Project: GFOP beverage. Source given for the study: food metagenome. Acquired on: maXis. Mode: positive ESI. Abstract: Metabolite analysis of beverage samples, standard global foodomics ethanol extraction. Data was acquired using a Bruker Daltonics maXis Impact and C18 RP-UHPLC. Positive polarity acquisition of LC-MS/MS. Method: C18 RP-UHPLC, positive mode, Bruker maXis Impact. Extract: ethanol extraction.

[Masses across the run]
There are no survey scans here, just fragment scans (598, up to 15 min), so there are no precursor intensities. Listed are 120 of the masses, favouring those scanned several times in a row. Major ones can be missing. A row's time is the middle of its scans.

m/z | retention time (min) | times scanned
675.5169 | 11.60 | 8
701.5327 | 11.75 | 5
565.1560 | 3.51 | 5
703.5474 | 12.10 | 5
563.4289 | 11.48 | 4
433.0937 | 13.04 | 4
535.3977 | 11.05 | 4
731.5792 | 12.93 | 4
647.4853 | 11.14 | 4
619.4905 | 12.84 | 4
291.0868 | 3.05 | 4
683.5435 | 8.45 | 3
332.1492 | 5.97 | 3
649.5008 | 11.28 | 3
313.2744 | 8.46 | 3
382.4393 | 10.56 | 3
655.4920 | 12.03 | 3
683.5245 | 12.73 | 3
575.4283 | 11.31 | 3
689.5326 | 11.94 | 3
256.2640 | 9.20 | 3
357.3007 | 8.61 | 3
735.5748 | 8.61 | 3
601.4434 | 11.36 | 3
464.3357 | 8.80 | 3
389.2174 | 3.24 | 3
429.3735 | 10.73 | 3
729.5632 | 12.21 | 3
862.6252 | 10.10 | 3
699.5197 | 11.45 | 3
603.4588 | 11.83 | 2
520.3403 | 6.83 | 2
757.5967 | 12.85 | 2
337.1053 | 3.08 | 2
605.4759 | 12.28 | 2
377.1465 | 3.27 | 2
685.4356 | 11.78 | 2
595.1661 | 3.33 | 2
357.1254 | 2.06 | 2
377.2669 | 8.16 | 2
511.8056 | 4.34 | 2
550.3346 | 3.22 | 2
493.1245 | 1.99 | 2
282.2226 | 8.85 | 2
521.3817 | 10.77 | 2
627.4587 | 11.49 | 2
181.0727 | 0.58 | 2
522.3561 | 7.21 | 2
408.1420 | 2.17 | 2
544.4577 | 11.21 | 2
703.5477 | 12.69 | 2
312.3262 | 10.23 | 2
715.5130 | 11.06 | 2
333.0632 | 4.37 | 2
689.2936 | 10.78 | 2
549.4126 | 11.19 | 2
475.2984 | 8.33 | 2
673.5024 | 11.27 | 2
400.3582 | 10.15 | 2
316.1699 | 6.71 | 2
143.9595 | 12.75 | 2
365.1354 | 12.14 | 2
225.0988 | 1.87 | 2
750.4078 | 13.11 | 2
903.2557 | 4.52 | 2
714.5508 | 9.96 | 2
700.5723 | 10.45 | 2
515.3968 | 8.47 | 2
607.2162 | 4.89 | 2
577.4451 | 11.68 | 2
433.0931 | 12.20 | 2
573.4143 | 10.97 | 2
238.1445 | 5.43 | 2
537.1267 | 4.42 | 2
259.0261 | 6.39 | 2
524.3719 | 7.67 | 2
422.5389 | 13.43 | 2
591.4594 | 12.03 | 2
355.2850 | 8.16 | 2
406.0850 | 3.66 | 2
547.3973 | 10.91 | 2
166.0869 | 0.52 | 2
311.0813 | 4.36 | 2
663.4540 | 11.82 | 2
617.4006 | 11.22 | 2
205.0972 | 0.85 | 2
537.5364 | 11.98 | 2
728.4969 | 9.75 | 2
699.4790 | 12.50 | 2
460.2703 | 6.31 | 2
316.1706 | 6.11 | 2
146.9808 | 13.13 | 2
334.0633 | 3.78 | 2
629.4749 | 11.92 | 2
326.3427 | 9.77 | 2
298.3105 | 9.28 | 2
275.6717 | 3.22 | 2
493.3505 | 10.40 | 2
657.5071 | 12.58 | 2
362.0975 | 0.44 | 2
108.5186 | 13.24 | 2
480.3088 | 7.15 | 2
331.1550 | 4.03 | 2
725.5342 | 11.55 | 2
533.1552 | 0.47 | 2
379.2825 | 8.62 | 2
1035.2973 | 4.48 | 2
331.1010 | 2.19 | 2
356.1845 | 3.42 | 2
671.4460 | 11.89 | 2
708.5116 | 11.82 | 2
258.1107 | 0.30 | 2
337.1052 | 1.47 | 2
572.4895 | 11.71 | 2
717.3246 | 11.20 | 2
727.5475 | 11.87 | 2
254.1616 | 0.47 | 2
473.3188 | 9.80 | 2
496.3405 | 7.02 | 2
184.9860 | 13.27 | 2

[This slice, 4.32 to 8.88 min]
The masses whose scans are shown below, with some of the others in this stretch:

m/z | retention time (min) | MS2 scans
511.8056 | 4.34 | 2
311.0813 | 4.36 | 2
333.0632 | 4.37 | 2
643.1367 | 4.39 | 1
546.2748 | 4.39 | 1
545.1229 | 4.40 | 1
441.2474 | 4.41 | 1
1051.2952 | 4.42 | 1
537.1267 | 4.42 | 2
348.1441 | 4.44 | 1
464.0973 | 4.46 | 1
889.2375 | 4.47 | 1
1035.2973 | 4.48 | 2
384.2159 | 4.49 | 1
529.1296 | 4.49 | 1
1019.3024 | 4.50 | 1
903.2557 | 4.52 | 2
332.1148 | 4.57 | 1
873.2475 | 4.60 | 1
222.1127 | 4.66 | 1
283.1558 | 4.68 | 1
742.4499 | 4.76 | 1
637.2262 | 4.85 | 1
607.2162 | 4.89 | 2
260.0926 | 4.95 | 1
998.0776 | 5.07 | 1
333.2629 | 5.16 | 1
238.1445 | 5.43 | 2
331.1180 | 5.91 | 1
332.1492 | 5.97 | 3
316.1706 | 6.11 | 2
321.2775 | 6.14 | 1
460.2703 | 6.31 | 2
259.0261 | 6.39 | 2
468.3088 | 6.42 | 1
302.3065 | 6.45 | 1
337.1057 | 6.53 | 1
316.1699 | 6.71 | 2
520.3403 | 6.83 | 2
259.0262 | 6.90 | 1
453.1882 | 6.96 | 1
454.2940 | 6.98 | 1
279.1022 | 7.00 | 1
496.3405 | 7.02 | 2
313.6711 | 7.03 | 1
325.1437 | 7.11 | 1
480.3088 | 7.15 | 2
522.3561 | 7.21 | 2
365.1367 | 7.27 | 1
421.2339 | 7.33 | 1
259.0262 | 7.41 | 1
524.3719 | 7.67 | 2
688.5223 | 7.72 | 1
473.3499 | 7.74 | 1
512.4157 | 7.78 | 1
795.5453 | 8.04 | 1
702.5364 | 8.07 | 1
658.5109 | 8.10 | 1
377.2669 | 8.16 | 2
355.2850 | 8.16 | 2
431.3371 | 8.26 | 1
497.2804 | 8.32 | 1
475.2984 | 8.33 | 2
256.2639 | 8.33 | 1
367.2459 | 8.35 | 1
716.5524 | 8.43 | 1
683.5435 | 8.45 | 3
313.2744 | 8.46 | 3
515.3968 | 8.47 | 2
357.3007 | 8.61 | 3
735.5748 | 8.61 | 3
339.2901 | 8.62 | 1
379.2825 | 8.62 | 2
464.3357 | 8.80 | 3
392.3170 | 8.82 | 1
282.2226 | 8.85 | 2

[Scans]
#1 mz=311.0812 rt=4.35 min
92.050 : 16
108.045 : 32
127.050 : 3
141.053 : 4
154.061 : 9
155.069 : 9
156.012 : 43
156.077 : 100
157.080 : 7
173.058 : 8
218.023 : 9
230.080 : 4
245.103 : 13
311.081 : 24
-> [M+H]+ of C12H14N4O4S, probably Sulfadimethoxine, COc1cc(NS(=O)(=O)c2ccc(N)cc2)nc(OC)n1.
Possible structures for C12H14N4O4S [M+H]+ (probability): Sulfadimethoxine, COc1cc(NS(=O)(=O)c2ccc(N)cc2)nc(OC)n1: 0.79; sulphamoprine, COc1cc(OC)nc(NS(=O)(=O)c2ccc(N)cc2)n1: 0.09; Sulfadoxine, COc1ncnc(NS(=O)(=O)c2ccc(N)cc2)c1OC: 0.05; none of these: 0.07

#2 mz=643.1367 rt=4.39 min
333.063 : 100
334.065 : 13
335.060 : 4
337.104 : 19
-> Comes out with scan 1, and together they fit one molecule, C12H14N4O4S, as [M+H]+ there and [2M+Na]+ here. So this ion is probably C24H28N8NaO8S2+.

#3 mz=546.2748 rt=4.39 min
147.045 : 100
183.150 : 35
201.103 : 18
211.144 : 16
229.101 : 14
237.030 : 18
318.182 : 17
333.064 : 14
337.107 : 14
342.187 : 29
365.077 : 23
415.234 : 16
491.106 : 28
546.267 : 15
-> Ion formula probably C27H40N5O5S+.
Possible structures for C27H39N5O5S [M+H]+ (probability): CSCCC(N)C(=O)N1CCCC1C(=O)NC(CC(C)C)C(=O)NC(Cc1c[nH]c2ccccc12)C(=O)O (in silico): 0.10; none of these: 0.90

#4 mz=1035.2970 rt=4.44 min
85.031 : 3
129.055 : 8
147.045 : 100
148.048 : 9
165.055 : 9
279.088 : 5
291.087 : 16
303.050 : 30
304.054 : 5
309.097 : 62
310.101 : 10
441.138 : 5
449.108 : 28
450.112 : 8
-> Composition C47H55O26+; not identified further.

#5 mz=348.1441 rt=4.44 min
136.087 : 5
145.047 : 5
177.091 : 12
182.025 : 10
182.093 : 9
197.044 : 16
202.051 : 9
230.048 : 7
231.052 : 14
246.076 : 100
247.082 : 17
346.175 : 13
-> Tentatively Evoxine, COc1c2ccoc2nc2c(OC)c(OCC(O)C(C)(C)O)ccc12 or a related isomer (C18H21NO6, [M+H]+).
Possible structures for C18H21NO6 [M+H]+ (probability): Evoxine, COc1c2ccoc2nc2c(OC)c(OCC(O)C(C)(C)O)ccc12: 0.23; COc1cc2nc3occc3c(OC)c2cc1OCC(O)C(C)(C)O: 0.08; COc1cc2c(OC)c3ccoc3nc2cc1OCC(O)C(C)(C)O: 0.05; none of these: 0.64

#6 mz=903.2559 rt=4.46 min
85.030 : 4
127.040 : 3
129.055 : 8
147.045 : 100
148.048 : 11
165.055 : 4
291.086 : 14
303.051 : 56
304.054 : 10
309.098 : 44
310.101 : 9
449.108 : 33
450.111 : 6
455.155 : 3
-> Composition C42H47O22+; not identified further.

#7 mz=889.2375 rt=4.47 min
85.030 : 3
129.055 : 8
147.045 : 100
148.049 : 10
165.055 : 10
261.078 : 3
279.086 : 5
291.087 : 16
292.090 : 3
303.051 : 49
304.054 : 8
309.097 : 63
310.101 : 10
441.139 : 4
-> [M+H]+ of camelliquercetiside C (C41H44O22); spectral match. CC1OC(OCC2OC(Oc3c(-c4ccc(O)c(O)c4)oc4cc(O)cc(O)c4c3=O)C(OC(=O)C=Cc3ccc(O)cc3)C(OC3OCC(O)C(O)C3O)C2O)C(O)C(O)C1O Stereochemistry is not determined.

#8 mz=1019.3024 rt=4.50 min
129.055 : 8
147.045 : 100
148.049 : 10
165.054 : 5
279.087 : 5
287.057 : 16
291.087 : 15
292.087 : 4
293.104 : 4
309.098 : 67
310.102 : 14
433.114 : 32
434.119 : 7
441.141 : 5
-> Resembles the [M+H]+ spectrum of camellikaempferoside A (CC1OC(OCC2OC(Oc3c(-c4ccc(O)cc4)oc4cc(O)cc(O)c4c3=O)C(OC(=O)C=Cc3ccc(O)cc3)C(OC3OCC(O)C(O)C3O)C2O)C(O)C(O)C1O, m/z 873.2448); the precursor differs by +C6H10O4. So [M+H]+ of C47H54O25. The scaffold is a hypothesis.

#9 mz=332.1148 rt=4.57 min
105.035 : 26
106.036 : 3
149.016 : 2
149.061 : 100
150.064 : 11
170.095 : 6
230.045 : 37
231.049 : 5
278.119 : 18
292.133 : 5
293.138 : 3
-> Formula candidates: C17H18NO6+, score 0.28.

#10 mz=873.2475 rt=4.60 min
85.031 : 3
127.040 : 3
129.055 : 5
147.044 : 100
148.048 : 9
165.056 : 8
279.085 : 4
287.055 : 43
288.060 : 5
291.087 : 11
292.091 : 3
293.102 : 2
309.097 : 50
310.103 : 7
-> C41H44O21, seen as [M+H]+. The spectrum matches camellikaempferoside A, CC1OC(OCC2OC(Oc3c(-c4ccc(O)cc4)oc4cc(O)cc(O)c4c3=O)C(OC(=O)C=Cc3ccc(O)cc3)C(OC3OCC(O)C(O)C3O)C2O)C(O)C(O)C1O (MSI level 2). No standard was run, so an isomer is possible.

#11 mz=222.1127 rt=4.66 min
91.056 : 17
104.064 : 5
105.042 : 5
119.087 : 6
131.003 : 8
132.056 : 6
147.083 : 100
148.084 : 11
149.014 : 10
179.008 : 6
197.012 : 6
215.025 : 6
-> Composition C12H16NO3+; not identified further. Some main peaks are unassigned, so the spectrum may be mixed.

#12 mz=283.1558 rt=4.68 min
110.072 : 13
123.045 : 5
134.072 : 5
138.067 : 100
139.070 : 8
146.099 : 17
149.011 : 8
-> Low-mass fragments fit 138.067 C6H8N3O+, 123.045 C7H7O2+, 110.072 C5H8N3+. Formula candidates: C16H19N4O+, score 0.31.

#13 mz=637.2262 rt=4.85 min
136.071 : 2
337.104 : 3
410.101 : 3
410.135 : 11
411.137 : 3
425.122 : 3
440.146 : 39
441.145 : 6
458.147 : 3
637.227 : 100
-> Tentatively COc1ccc(C(O)C(CO)Oc2c(OC)cc(C3OCC4C(c5cc(OC)c(O)c(OC)c5)OCC34)cc2OC)cc1O or a related isomer (C32H38O12, [M+Na]+).

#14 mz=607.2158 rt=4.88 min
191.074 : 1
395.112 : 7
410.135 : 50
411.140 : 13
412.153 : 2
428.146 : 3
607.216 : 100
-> C31H36NaO11+; most likely C31H36O11 as [M+Na]+. No structure assigned.
Possible structures for C31H36O11 [M+Na]+ (probability): buddlenol B, COc1cc(C(O)C(CO)Oc2c(OC)cc(C3Oc4c(OC)cc(C=CCO)cc4C3CO)cc2OC)ccc1O: 0.25; Hedyotol C, COc1cc(C(O)C(CO)Oc2c(OC)cc(C3OCC4C(c5ccc(O)c(OC)c5)OCC34)cc2OC)ccc1O: 0.23; none of these: 0.52

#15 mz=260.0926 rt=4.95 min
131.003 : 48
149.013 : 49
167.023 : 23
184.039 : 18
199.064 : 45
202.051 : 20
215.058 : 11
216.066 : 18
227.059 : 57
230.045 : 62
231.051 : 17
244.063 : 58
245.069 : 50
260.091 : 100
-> [M+H]+ of C14H13NO4. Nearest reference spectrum Skimmianine, COc1ccc2c(OC)c3ccoc3nc2c1OC; the fit is partial, so an isomer is as likely.

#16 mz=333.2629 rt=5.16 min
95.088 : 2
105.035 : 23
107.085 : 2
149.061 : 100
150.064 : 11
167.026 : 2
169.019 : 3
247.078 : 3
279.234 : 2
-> Formula candidates: C18H37O5+, score 0.13.

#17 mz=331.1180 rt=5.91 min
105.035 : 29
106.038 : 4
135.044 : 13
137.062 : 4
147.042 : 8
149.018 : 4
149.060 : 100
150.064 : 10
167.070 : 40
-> C18H19O6+; most likely C18H18O6 as [M+H]+. No structure assigned.
Possible structures for C18H18O6 [M+H]+ (probability): O=C(OCCOOCCOC(=O)c1ccccc1)c1ccccc1 (in silico): 0.11; O=C(OCCOCCOC(=O)c1ccccc1O)c1ccccc1 (in silico): 0.04; none of these: 0.85

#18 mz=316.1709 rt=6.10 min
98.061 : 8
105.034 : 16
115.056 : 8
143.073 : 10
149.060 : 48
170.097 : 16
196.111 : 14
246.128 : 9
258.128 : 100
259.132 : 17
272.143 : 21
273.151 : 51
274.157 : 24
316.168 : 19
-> Low-mass fragments fit 170.097 C12H12N+, 98.061 C5H8NO+.

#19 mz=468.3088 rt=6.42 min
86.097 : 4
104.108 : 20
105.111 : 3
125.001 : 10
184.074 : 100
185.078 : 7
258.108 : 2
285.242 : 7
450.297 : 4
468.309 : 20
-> Lipid: LPC 14:0 (C22H46NO7P, [M+H]+).

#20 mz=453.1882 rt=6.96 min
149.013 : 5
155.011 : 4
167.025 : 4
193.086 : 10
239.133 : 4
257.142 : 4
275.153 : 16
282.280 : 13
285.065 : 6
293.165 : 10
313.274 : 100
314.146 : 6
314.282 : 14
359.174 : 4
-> Ion formula probably C24H30NaO7+. A better scan would help confirm this. Some main peaks are unassigned, so the spectrum may be mixed.

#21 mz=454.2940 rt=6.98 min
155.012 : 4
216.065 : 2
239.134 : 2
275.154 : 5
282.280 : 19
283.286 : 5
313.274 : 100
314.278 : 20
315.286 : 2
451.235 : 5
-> lysophosphatidylethanolamine; LPE 16:0; C21H44NO7P; [M+H]+.

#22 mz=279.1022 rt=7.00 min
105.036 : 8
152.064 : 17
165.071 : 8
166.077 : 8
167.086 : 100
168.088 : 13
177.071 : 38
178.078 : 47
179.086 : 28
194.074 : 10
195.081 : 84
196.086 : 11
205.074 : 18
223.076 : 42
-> Composition C18H15O3+; not identified further.

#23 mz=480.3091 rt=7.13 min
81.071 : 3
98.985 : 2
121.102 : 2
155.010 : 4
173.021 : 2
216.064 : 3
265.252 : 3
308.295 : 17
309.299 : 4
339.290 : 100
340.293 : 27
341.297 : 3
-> Level 3: LPE 18:1 | C23H46NO7P | [M+H]+.

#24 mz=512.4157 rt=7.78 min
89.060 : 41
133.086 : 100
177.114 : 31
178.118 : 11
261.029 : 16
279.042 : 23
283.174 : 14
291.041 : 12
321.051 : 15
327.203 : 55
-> C26H58NO8+; most likely C26H54O8 as [M+NH4]+. No structure assigned. Class: Organooxygen compounds.

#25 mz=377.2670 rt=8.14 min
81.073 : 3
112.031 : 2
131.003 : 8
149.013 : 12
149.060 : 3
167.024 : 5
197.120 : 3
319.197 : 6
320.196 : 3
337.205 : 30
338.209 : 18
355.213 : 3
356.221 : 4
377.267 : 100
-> Composition C21H38NaO4+; not identified further. Another ion of the same compound would help confirm this.

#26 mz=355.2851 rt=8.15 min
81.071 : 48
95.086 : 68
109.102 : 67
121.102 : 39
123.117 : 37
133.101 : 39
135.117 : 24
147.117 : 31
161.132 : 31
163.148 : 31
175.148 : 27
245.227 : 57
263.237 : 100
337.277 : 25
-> C21H39O4+; most likely C21H38O4 as [M+H]+. No structure assigned.

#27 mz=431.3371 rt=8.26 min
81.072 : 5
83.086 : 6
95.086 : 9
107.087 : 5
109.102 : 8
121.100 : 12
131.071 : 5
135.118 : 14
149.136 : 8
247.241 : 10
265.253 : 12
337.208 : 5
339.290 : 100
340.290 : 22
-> C24H47O6+; most likely C24H46O6 as [M+H]+. No structure assigned.
Possible structures for C24H46O6 [M+H]+ (probability): Diglyceryl monooleate, CCCCCCCCC=CCCCCCCCC(=O)OCC(O)COCC(O)CO: 0.18; [2-(2,3-dihydroxypropoxy)-3-hydroxypropyl] octadec-9-enoate, CCCCCCCCC=CCCCCCCCC(=O)OCC(CO)OCC(O)CO: 0.15; CCCCCCCCC=CCCCCCCCC(=O)OC(CO)COCC(O)CO: 0.10; none of these: 0.57

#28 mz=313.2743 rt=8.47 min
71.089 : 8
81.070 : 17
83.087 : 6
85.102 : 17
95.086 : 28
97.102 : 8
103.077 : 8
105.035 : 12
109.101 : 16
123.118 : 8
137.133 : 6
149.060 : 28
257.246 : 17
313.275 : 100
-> Probably MG 16:0, C19H38O4, as [M+H-H2O]+.

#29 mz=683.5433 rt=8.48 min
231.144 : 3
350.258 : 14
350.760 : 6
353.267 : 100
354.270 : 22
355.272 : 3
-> Comes out with scan 28, and the two masses fit one molecule, C19H38O4, as [M+H-H2O]+ there and [2M+Na]+ here. That would make the ion C38H76NaO8+.

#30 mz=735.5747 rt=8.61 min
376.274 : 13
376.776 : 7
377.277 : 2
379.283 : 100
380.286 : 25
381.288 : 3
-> Composition C42H80NaO8+; not identified further.

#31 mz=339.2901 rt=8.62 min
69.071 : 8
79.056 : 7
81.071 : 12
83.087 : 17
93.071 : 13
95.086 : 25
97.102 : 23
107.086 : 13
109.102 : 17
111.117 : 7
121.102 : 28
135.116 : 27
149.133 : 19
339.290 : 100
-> Composition C21H39O3+; not identified further. Class: Glycerolipids.

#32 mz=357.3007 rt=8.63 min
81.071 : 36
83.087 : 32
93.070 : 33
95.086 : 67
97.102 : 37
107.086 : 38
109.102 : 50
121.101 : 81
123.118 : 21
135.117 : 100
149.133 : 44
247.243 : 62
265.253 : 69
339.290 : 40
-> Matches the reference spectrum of MG 18:1: C21H40O4, ion [M+H]+.

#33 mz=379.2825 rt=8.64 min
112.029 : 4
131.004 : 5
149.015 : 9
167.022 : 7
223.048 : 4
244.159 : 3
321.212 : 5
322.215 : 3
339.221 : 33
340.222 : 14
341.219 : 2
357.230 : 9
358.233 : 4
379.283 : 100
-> Elutes with scan 32, and the two masses fit one molecule, C21H40O4, as [M+H]+ there and [M+Na]+ here. That would make the ion C21H40NaO4+.

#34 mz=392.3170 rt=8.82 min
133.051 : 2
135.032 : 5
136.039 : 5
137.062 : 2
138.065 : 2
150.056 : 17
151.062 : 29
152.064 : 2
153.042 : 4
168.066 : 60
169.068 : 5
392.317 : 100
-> C24H42NO3+; most likely C24H41NO3 as [M+H]+. No structure assigned.
Possible structures for C24H41NO3 [M+H]+ (probability): CCCCCCCCCCCCCCCCOc1ccc(C=NO)cc1OC (in silico): 0.14; none of these: 0.86

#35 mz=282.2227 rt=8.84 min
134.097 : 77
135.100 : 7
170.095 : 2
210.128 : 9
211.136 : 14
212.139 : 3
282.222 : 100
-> Tentatively N-phenyl-4-(2,4,4-trimethylpentan-2-yl)aniline, CC(C)(C)CC(C)(C)c1ccc(Nc2ccccc2)cc1 (C20H27N, [M+H]+). Class: Benzene and substituted derivatives.
Possible structures for C20H27N [M+H]+ (probability): N-phenyl-4-(2,4,4-trimethylpentan-2-yl)aniline, CC(C)(C)CC(C)(C)c1ccc(Nc2ccccc2)cc1: 0.58; DBDPA, CC(C)(C)c1ccc(Nc2ccc(C(C)(C)C)cc2)cc1: 0.10; 4-(2-methylheptan-2-yl)-N-phenylaniline, CCCCCC(C)(C)c1ccc(Nc2ccccc2)cc1: 0.06; none of these: 0.26

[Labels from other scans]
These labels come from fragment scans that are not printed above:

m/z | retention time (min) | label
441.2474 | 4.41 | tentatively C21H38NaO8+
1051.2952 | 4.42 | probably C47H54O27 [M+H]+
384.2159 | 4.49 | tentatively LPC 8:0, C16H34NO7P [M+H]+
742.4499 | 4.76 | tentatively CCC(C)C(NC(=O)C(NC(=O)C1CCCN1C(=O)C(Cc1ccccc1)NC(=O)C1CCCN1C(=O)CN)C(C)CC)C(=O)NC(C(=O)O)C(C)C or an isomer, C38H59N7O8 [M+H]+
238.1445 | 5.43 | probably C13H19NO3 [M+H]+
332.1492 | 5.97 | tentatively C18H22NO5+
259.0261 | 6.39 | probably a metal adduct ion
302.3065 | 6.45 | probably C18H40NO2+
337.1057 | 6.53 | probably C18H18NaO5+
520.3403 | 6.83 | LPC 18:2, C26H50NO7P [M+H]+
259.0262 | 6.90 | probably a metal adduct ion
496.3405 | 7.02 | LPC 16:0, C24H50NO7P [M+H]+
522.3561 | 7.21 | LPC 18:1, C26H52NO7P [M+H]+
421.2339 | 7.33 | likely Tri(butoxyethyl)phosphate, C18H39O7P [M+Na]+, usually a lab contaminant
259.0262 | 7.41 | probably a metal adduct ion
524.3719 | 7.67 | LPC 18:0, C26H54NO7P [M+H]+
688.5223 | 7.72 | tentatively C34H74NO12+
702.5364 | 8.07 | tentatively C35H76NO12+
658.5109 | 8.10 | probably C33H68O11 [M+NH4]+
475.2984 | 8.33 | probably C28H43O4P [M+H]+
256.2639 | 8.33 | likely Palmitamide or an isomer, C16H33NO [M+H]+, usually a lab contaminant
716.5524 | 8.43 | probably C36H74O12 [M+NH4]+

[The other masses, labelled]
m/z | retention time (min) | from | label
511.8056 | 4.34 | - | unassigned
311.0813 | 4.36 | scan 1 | likely Sulfadimethoxine, C12H14N4O4S [M+H]+, often an added standard
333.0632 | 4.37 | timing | probably [M+Na]+ of the molecule that gives 311.0813 (likely Sulfadimethoxine), often an added standard
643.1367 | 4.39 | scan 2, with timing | probably [2M+Na]+ of the molecule that gives 311.0813 (likely Sulfadimethoxine), often an added standard
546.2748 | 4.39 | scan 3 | tentatively C27H40N5O5S+
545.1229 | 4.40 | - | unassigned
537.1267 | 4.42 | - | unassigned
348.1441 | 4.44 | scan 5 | tentatively Evoxine or an isomer, C18H21NO6 [M+H]+
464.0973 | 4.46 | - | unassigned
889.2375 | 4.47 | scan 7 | putatively camelliquercetiside C or an isomer, C41H44O22 [M+H]+
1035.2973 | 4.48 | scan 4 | C47H55O26+
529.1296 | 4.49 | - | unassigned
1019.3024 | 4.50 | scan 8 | probably C47H54O25 [M+H]+
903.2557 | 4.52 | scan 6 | C42H47O22+
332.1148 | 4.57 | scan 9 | unassigned
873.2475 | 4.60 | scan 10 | putatively camellikaempferoside A or an isomer, C41H44O21 [M+H]+
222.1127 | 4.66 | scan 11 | probably C12H16NO3+ (the spectrum may be mixed)
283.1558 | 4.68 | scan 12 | unassigned
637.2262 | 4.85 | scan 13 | tentatively COc1ccc(C(O)C(CO)Oc2c(OC)cc(C3OCC4C(c5cc(OC)c(O)c(OC)c5)OCC34)cc2OC)cc1O or an isomer, C32H38O12 [M+Na]+
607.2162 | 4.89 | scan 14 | probably C31H36O11 [M+Na]+
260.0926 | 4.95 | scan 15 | tentatively Skimmianine or an isomer, C14H13NO4 [M+H]+
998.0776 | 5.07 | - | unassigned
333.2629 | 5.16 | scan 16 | unassigned
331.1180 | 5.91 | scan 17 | probably C18H18O6 [M+H]+
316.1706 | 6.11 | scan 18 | unassigned
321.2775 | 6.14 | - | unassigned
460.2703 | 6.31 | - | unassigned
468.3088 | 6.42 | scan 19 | LPC 14:0, C22H46NO7P [M+H]+
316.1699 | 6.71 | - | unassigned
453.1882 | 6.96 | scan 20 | tentatively C24H30NaO7+ (the spectrum may be mixed)
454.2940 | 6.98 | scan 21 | LPE 16:0, C21H44NO7P [M+H]+
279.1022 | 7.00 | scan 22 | C18H15O3+
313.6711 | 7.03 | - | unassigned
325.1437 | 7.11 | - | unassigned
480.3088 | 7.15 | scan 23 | LPE 18:1, C23H46NO7P [M+H]+
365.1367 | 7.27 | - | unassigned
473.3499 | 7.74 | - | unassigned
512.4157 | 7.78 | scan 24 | probably C26H54O8 [M+NH4]+
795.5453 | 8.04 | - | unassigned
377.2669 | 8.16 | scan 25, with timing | probably [M+Na]+ of the molecule that gives 355.2850 (C21H38O4)
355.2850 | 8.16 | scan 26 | probably C21H38O4 [M+H]+
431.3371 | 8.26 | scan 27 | probably C24H46O6 [M+H]+
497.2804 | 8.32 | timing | probably [M+Na]+ of the molecule that gives 475.2984 (C28H43O4P)
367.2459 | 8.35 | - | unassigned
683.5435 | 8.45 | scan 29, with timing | probably [2M+Na]+ of the molecule that gives 313.2744 (likely MG 16:0)
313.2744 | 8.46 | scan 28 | likely MG 16:0, C19H38O4 [M+H-H2O]+
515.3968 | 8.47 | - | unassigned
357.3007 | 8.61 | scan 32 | putatively MG 18:1, C21H40O4 [M+H]+
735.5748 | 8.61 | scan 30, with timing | probably [2M+Na]+ of the molecule that gives 357.3007 (putatively MG 18:1)
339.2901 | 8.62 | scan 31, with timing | probably [M+H-H2O]+ of the molecule that gives 357.3007 (putatively MG 18:1)
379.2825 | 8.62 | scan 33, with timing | probably [M+Na]+ of the molecule that gives 357.3007 (putatively MG 18:1)
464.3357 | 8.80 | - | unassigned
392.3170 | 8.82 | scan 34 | probably C24H41NO3 [M+H]+
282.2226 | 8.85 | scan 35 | tentatively N-phenyl-4-(2,4,4-trimethylpentan-2-yl)aniline, C20H27N [M+H]+, usually a lab contaminant

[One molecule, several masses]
- At 4.36 min, 3 masses probably come from one molecule, likely Sulfadimethoxine (C12H14N4O4S), often an added standard: 311.0813 [M+H]+, 333.0632 [M+Na]+ and 643.1367 [2M+Na]+.
- At 8.16 min, 2 masses probably come from one molecule, C21H38O4: 355.2850 [M+H]+ and 377.2669 [M+Na]+.
- At 8.33 min, 2 masses probably come from one molecule, C28H43O4P: 475.2984 [M+H]+ and 497.2804 [M+Na]+.
- At 8.46 min, 2 masses probably come from one molecule, likely MG 16:0 (C19H38O4): 313.2744 [M+H-H2O]+ and 683.5435 [2M+Na]+.
- At 8.61 min, 4 masses probably come from one molecule, putatively MG 18:1 (C21H40O4): 357.3007 [M+H]+, 379.2825 [M+Na]+, 339.2901 [M+H-H2O]+ and 735.5748 [2M+Na]+.